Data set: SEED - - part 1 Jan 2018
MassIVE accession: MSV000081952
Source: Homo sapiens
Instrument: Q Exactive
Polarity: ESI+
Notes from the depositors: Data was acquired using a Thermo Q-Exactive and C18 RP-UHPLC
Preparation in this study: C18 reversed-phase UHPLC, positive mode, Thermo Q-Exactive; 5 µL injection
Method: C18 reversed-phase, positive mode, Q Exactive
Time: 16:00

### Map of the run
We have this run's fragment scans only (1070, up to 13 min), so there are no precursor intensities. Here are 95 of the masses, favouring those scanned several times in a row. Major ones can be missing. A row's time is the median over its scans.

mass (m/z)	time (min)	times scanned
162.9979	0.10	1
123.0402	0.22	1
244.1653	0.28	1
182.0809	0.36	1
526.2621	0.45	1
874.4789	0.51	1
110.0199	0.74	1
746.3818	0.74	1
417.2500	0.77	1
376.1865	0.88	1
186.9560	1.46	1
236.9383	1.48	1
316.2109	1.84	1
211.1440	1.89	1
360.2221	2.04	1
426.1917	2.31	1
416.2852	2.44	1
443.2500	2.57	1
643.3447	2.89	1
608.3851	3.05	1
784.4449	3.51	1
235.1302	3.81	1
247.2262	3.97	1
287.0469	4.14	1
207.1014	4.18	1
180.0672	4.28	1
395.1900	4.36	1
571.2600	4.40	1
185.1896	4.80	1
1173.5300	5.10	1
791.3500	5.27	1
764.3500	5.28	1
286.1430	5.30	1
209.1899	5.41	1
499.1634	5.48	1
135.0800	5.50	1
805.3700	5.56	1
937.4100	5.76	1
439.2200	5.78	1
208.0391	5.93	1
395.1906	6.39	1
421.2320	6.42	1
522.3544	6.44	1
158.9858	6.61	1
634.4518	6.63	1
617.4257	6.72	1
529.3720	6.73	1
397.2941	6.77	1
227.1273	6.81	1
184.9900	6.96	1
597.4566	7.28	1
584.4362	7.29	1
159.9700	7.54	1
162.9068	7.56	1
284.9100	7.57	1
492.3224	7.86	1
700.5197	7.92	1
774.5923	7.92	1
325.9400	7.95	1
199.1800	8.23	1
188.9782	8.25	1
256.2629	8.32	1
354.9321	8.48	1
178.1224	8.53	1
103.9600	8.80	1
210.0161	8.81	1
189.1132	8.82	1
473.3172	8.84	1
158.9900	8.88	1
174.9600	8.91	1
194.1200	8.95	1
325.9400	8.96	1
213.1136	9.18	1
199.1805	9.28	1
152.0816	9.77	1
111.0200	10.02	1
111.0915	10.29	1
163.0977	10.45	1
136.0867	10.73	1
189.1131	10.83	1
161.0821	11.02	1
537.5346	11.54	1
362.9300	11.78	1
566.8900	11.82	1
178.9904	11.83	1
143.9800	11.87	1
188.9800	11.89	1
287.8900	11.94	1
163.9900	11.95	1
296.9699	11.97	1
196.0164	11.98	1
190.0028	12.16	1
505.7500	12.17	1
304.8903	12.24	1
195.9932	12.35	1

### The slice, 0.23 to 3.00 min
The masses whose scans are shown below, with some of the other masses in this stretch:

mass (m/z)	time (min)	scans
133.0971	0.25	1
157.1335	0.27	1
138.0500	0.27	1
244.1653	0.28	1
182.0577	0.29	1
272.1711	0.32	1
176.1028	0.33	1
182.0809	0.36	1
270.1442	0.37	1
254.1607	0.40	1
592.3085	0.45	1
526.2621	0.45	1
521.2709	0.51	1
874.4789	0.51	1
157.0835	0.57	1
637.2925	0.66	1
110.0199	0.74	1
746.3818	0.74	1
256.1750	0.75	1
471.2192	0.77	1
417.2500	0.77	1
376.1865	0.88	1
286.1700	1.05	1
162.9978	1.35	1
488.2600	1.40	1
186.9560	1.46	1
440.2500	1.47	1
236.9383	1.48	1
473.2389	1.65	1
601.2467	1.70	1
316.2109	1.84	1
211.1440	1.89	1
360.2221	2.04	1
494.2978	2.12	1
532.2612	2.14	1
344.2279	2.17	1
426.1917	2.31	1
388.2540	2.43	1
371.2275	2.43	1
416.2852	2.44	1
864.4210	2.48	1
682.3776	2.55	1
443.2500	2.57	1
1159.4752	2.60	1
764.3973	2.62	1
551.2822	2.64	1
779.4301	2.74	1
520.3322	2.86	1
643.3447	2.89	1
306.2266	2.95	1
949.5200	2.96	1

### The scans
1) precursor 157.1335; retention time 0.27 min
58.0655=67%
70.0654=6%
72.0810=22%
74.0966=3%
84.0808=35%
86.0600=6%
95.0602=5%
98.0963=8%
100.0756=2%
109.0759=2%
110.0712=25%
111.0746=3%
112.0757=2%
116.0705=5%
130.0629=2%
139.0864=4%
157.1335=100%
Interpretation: The ion is C8H17N2O+.
Peak assignments: 157.1335: C8H17N2O+ precursor | 98.0963: C6H12N+ (C2H5NO lost) | 95.0602: C5H7N2+ | 86.0600: C4H8NO+ (C4H9N lost) | 84.0808: C5H10N+ (C3H7NO lost) | 72.0810: C4H10N+ (C4H7NO lost) | 70.0654: C4H8N+ (C4H9NO lost) | 58.0655: C3H8N+ (C5H9NO lost)

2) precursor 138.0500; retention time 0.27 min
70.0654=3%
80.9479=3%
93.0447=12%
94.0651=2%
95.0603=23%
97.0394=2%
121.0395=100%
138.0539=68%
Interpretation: No formula scored well. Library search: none.

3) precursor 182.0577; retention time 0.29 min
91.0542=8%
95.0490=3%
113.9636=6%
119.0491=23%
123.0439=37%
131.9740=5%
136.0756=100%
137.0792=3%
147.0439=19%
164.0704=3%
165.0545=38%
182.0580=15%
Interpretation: Best ion formula, uncertain: C7H13KNO2+. This ion alone may not settle the call.

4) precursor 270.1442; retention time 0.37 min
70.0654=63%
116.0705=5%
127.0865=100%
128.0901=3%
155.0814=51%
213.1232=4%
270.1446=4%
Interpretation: The ion is C12H20N3O4+. Likely class: Polypeptides.
Peak assignments: 270.1446: C12H20N3O4+ precursor | 213.1232: C10H17N2O3+ (C2H3NO lost) | 155.0814: C7H11N2O2+ | 127.0865: C6H11N2O+ | 116.0705: C5H10NO2+ | 70.0654: C4H8N+

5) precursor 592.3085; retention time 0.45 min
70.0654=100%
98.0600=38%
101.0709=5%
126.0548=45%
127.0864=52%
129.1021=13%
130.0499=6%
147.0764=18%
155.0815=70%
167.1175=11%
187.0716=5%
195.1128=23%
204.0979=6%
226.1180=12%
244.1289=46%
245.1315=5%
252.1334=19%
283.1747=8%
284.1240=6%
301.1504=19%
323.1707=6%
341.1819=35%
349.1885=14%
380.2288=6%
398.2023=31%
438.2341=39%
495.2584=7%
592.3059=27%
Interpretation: C27H42N7O8+; most likely C27H41N7O8 as [M+H]+. No structure assigned. Likely class: Polypeptides.
Candidates for C27H41N7O8 [M+H]+, with the chance of each: NCC(=O)N1CCCC1C(=O)N1CCCC1C(=O)N1CCCC1C(=O)N1CCCC1C(=O)NC(CCC(N)=O)C(=O)O (in silico) 20% | none of these 80%
Peak assignments: 592.3059: C27H42N7O8+ precursor | 438.2341: C20H32N5O6+ | 398.2023: C17H28N5O6+ | 341.1819: C15H25N4O5+ | 301.1504: C12H21N4O5+ | 284.1240: C12H18N3O5+ | 283.1747: C12H27O7+ | 252.1334: C12H18N3O3+ | 244.1289: C10H18N3O4+ | 226.1180: C10H16N3O3+ | 204.0979: C7H14N3O4+ | 195.1128: C10H15N2O2+ | 187.0716: C7H11N2O4+ | 167.1175: C9H15N2O+ | 155.0815: C7H11N2O2+ | 147.0764: C5H11N2O3+ | 130.0499: C5H8NO3+ | 129.1021: C6H13N2O+ | 127.0864: C6H11N2O+ | 126.0548: C6H8NO2+ | 101.0709: C4H9N2O+ | 98.0600: C5H8NO+ | 70.0654: C4H8N+

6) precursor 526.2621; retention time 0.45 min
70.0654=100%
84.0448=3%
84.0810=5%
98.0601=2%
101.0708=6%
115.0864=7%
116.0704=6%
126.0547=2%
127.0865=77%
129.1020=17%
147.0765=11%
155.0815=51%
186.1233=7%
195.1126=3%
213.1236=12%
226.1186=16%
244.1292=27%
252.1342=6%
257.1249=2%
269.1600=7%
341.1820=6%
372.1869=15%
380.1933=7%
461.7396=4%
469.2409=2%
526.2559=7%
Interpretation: C22H36N7O8+; most likely C22H35N7O8 as [M+H]+. No structure assigned.
Candidates for C22H35N7O8 [M+H]+, with the chance of each: NCC(=O)N1CCCC1C(=O)N1CCCC1C(=O)NC(CCC(N)=O)C(=O)NC(CCC(N)=O)C(=O)O (in silico) 22% | none of these 78%
Peak assignments: 526.2559: C22H36N7O8+ precursor | 380.1933: C17H26N5O5+ | 372.1869: C15H26N5O6+ | 341.1820: C15H25N4O5+ | 252.1342: C12H18N3O3+ | 244.1292: C10H18N3O4+ | 226.1186: C10H16N3O3+ | 213.1236: C10H17N2O3+ | 186.1233: C8H16N3O2+ | 155.0815: C7H11N2O2+ | 147.0765: C5H11N2O3+ | 129.1020: C6H13N2O+ | 127.0865: C6H11N2O+ | 116.0704: C5H10NO2+ | 115.0864: C5H11N2O+ | 101.0708: C4H9N2O+ | 84.0810: C5H10N+ | 70.0654: C4H8N+

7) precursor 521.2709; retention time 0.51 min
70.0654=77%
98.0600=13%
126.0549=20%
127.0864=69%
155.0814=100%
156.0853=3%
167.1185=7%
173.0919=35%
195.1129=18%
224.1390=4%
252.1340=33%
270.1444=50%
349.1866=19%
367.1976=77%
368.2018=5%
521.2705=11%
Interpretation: C24H37N6O7+; most likely C24H36N6O7 as [M+H]+. No structure assigned. Likely class: Polypeptides.
Candidates for C24H36N6O7 [M+H]+, with the chance of each: NCC(=O)N1CCCC1C(=O)N1CCCC1C(=O)N1CCCC1C(=O)N1CCCC1C(=O)NCC(=O)O (in silico) 19% | O=C(NCC(=O)N1CCCC1C(=O)N1CCCC1C(=O)NCC(=O)N1CCCC1C(=O)O)C1CCCN1 11% | none of these 70%
Peak assignments: 521.2705: C24H37N6O7+ precursor | 367.1976: C17H27N4O5+ | 349.1866: C17H25N4O4+ | 270.1444: C12H20N3O4+ | 252.1340: C12H18N3O3+ | 224.1390: C11H18N3O2+ | 195.1129: C10H15N2O2+ | 173.0919: C7H13N2O3+ | 167.1185: C9H15N2O+ | 155.0814: C7H11N2O2+ | 127.0864: C6H11N2O+ | 126.0549: C6H8NO2+ | 98.0600: C5H8NO+ | 70.0654: C4H8N+

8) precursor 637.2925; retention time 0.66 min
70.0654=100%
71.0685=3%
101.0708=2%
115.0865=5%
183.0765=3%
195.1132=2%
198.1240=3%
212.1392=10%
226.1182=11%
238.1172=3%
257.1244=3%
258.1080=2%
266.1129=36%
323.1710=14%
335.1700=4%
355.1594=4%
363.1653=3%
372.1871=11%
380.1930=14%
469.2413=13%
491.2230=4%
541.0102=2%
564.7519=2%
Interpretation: C27H41N8O10+; most likely C27H40N8O10 as [M+H]+. No structure assigned. Likely class: Polypeptides.
Candidates for C27H40N8O10 [M+H]+, with the chance of each: NC(=O)CCC(NC(=O)C(CCC(N)=O)NC(=O)C1CCCN1C(=O)C1CCCN1C(=O)CNC(=O)C1CCC(=O)N1)C(=O)O (in silico) 16% | none of these 84%
Peak assignments: 491.2230: C22H31N6O7+ | 355.1594: C14H27O10+ | 266.1129: C12H16N3O4+ | 226.1182: C10H16N3O3+ | 212.1392: C10H18N3O2+ | 115.0865: C5H11N2O+ | 70.0654: C4H8N+

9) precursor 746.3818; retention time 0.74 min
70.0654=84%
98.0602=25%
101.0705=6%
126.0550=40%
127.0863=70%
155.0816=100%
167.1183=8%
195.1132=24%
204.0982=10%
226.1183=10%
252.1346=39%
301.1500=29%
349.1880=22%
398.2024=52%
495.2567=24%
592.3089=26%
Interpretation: C34H52N9O10+; most likely C34H51N9O10 as [M+H]+. No structure assigned.
Peak assignments: 252.1346: C12H18N3O3+ | 226.1183: C10H16N3O3+ | 195.1132: C10H15N2O2+ | 167.1183: C9H15N2O+ | 155.0816: C7H11N2O2+ | 127.0863: C6H11N2O+ | 126.0550: C6H8NO2+ | 101.0705: C4H9N2O+ | 98.0602: C5H8NO+ | 70.0654: C4H8N+

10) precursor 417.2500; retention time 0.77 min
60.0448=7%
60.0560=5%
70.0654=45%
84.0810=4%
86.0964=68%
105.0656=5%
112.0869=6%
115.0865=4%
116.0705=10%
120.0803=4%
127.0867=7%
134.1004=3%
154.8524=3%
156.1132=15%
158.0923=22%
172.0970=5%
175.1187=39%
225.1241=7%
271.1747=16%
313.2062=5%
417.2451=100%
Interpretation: Small ions: 172.0970 C8H14NO3+, 158.0923 C6H12N3O2+, 156.1132 C7H14N3O+, 127.0867 C6H11N2O+, 120.0803 C8H10N+, 116.0705 C5H10NO2+, 115.0865 C5H11N2O+, 112.0869 C5H10N3+, 105.0656 C3H9N2O2+, 86.0964 C5H12N+, 84.0810 C5H10N+, 70.0654 C4H8N+, 60.0448 C2H6NO+. No formula scored well. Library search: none.

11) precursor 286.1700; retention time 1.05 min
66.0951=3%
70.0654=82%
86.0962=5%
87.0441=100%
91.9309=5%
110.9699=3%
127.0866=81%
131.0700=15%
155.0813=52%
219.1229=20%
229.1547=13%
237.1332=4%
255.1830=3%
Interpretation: Small ions: 127.0866 C6H11N2O+, 70.0654 C4H8N+. No formula scored well. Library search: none.

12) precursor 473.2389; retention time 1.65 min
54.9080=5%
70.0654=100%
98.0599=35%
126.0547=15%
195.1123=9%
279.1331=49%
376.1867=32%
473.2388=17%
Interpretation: C24H33N4O6+; most likely C24H32N4O6 as [M+H]+. No structure assigned. Likely class: Polypeptides.
Candidates for C24H32N4O6 [M+H]+, with the chance of each: O=C(O)C(Cc1ccc(O)cc1)NC(=O)C1CCCN1C(=O)C1CCCN1C(=O)C1CCCN1 (in silico) 12% | O=C(O)C1CCCN1C(=O)C(Cc1ccc(O)cc1)NC(=O)C1CCCN1C(=O)C1CCCN1 (in silico) 4% | none of these 84%
Peak assignments: 473.2388: C24H33N4O6+ precursor | 376.1867: C19H26N3O5+ (C5H7NO lost) | 279.1331: C14H19N2O4+ | 195.1123: C10H15N2O2+ | 126.0547: C6H8NO2+ | 98.0599: C5H8NO+ | 70.0654: C4H8N+

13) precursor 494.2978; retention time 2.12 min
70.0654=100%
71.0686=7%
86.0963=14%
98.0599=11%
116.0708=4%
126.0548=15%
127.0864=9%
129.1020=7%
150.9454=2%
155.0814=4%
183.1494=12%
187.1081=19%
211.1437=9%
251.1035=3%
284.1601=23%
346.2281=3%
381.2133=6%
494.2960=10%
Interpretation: C24H40N5O6+; most likely C24H39N5O6 as [M+H]+. No structure assigned. Likely class: Polypeptides.
Peak assignments: 494.2960: C24H40N5O6+ precursor | 381.2133: C18H29N4O5+ | 284.1601: C13H22N3O4+ | 211.1437: C11H19N2O2+ | 187.1081: C8H15N2O3+ | 183.1494: C10H19N2O+ | 129.1020: C6H13N2O+ | 127.0864: C6H11N2O+ | 126.0548: C6H8NO2+ | 98.0599: C5H8NO+ | 86.0963: C5H12N+ | 70.0654: C4H8N+

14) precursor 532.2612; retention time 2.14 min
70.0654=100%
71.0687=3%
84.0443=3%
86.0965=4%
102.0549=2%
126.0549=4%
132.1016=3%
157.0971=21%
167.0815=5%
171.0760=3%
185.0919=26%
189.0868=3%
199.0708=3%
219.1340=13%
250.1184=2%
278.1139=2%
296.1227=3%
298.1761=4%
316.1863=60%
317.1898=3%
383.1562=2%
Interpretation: C22H38N5O10+; most likely C22H37N5O10 as [M+H]+. No structure assigned. Likely class: Polypeptides.
Peak assignments: 316.1863: C14H26N3O5+ | 298.1761: C14H24N3O4+ | 219.1340: C9H19N2O4+ | 185.0919: C8H13N2O3+ | 167.0815: C8H11N2O2+ | 157.0971: C7H13N2O2+ | 70.0654: C4H8N+

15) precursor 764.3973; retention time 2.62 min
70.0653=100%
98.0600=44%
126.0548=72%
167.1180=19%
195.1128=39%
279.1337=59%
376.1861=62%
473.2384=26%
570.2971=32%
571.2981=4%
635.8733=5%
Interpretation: C39H54N7O9+; most likely C39H53N7O9 as [M+H]+. No structure assigned.
Candidates for C39H53N7O9 [M+H]+, with the chance of each: O=C(O)C(Cc1ccc(O)cc1)NC(=O)C1CCCN1C(=O)C1CCCN1C(=O)C1CCCN1C(=O)C1CCCN1C(=O)C1CCCN1C(=O)C1CCCN1 (in silico) 21% | none of these 79%
Peak assignments: 570.2971: C34H40N3O5+ | 473.2384: C24H33N4O6+ | 376.1861: C19H26N3O5+ | 279.1337: C14H19N2O4+ | 195.1128: C10H15N2O2+ | 167.1180: C9H15N2O+ | 126.0548: C6H8NO2+ | 98.0600: C5H8NO+ | 70.0653: C4H8N+

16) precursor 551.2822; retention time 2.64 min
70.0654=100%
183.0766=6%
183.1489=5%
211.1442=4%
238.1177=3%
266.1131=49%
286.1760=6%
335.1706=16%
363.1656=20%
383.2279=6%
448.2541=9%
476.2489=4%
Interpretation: C25H39N6O8+; most likely C25H38N6O8 as [M+H]+. No structure assigned. Likely class: Polypeptides.
Peak assignments: 448.2541: C22H34N5O5+ | 383.2279: C18H31N4O5+ | 363.1656: C17H23N4O5+ | 286.1760: C13H24N3O4+ | 266.1131: C12H16N3O4+ | 211.1442: C11H19N2O2+ | 183.1489: C10H19N2O+ | 183.0766: C8H11N2O3+ | 70.0654: C4H8N+

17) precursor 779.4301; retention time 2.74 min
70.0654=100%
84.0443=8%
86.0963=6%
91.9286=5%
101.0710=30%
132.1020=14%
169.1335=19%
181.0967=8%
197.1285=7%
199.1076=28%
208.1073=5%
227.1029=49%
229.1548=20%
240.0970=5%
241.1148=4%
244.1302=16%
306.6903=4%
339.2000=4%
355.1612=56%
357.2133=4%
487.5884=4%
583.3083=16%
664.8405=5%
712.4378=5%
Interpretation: C36H59N8O11+; most likely C36H58N8O11 as [M+H]+. No structure assigned.
Peak assignments: 583.3083: C26H43N6O9+ | 244.1302: C11H14N7+ | 240.0970: C10H14N3O4+ | 229.1548: C11H21N2O3+ | 227.1029: C10H15N2O4+ | 208.1073: C10H14N3O2+ | 199.1076: C9H15N2O3+ | 197.1285: C10H17N2O2+ | 181.0967: C9H13N2O2+ | 169.1335: C9H17N2O+ | 132.1020: C6H14NO2+ | 101.0710: C4H9N2O+ | 86.0963: C5H12N+ | 84.0443: C4H6NO+ | 70.0654: C4H8N+

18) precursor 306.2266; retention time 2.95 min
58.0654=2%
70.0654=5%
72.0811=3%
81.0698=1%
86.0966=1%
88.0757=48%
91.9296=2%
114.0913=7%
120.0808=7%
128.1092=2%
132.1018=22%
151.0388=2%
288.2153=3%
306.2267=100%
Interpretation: Best ion formula, uncertain: C15H32NO5+. This ion alone may not settle the call.
Peak assignments: 306.2267: C15H32NO5+ precursor | 132.1018: C6H14NO2+ | 120.0808: C8H10N+ | 114.0913: C6H12NO+ | 88.0757: C4H10NO+ | 72.0811: C4H10N+ | 70.0654: C4H8N+

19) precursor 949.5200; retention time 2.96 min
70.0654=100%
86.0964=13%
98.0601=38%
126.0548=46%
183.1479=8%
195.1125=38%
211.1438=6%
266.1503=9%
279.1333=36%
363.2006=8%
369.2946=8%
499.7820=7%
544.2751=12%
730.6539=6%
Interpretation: Small ions: 126.0548 C6H8NO2+, 98.0601 C5H8NO+, 86.0964 C5H12N+, 70.0654 C4H8N+. No formula scored well. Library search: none.

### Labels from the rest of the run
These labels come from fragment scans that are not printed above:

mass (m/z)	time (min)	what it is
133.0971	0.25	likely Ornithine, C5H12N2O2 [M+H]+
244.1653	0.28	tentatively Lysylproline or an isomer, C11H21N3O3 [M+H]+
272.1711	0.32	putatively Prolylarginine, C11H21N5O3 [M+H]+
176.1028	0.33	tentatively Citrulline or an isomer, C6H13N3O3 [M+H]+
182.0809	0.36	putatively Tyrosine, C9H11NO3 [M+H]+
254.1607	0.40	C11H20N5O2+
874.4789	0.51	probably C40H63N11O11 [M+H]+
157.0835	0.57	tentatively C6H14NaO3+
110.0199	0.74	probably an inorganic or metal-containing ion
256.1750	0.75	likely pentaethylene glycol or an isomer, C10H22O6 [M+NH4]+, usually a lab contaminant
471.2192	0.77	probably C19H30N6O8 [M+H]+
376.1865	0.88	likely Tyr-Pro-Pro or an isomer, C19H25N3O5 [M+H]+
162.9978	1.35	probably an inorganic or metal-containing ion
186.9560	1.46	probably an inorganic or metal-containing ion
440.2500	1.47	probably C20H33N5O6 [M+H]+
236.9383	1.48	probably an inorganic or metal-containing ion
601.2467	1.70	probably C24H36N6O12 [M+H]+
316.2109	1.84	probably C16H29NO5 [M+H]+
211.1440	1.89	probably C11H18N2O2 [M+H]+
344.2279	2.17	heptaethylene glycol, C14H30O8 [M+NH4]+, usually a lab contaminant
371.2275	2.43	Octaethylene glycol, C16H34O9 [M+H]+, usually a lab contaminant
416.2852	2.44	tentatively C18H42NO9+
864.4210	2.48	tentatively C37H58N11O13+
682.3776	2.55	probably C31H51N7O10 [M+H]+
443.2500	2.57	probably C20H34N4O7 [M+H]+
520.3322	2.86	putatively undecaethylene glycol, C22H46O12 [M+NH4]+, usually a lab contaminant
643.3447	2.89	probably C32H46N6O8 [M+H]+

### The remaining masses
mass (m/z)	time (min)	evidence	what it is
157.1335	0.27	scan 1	C8H17N2O+
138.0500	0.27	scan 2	not assigned
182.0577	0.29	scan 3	tentatively C7H13KNO2+
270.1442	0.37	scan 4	C12H20N3O4+
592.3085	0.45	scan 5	probably C27H41N7O8 [M+H]+
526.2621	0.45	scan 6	probably C22H35N7O8 [M+H]+
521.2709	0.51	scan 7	probably C24H36N6O7 [M+H]+
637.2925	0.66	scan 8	probably C27H40N8O10 [M+H]+
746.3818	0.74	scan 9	probably C34H51N9O10 [M+H]+
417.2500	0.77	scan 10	not assigned
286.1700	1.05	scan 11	not assigned
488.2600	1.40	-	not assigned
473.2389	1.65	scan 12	probably C24H32N4O6 [M+H]+
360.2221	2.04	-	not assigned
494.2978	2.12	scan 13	probably C24H39N5O6 [M+H]+
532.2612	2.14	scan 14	probably C22H37N5O10 [M+H]+
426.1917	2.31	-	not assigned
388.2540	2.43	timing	probably [M+NH4]+ of the molecule that gives 371.2275 (Octaethylene glycol), usually a lab contaminant
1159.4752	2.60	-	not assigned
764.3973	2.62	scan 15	probably C39H53N7O9 [M+H]+
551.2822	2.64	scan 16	probably C25H38N6O8 [M+H]+
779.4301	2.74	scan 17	probably C36H58N8O11 [M+H]+
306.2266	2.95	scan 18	tentatively C15H32NO5+
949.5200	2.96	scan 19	not assigned

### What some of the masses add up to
- At 2.43 min, 2 masses probably come from one molecule, Octaethylene glycol (C16H34O9), usually a lab contaminant: 371.2275 [M+H]+ and 388.2540 [M+NH4]+.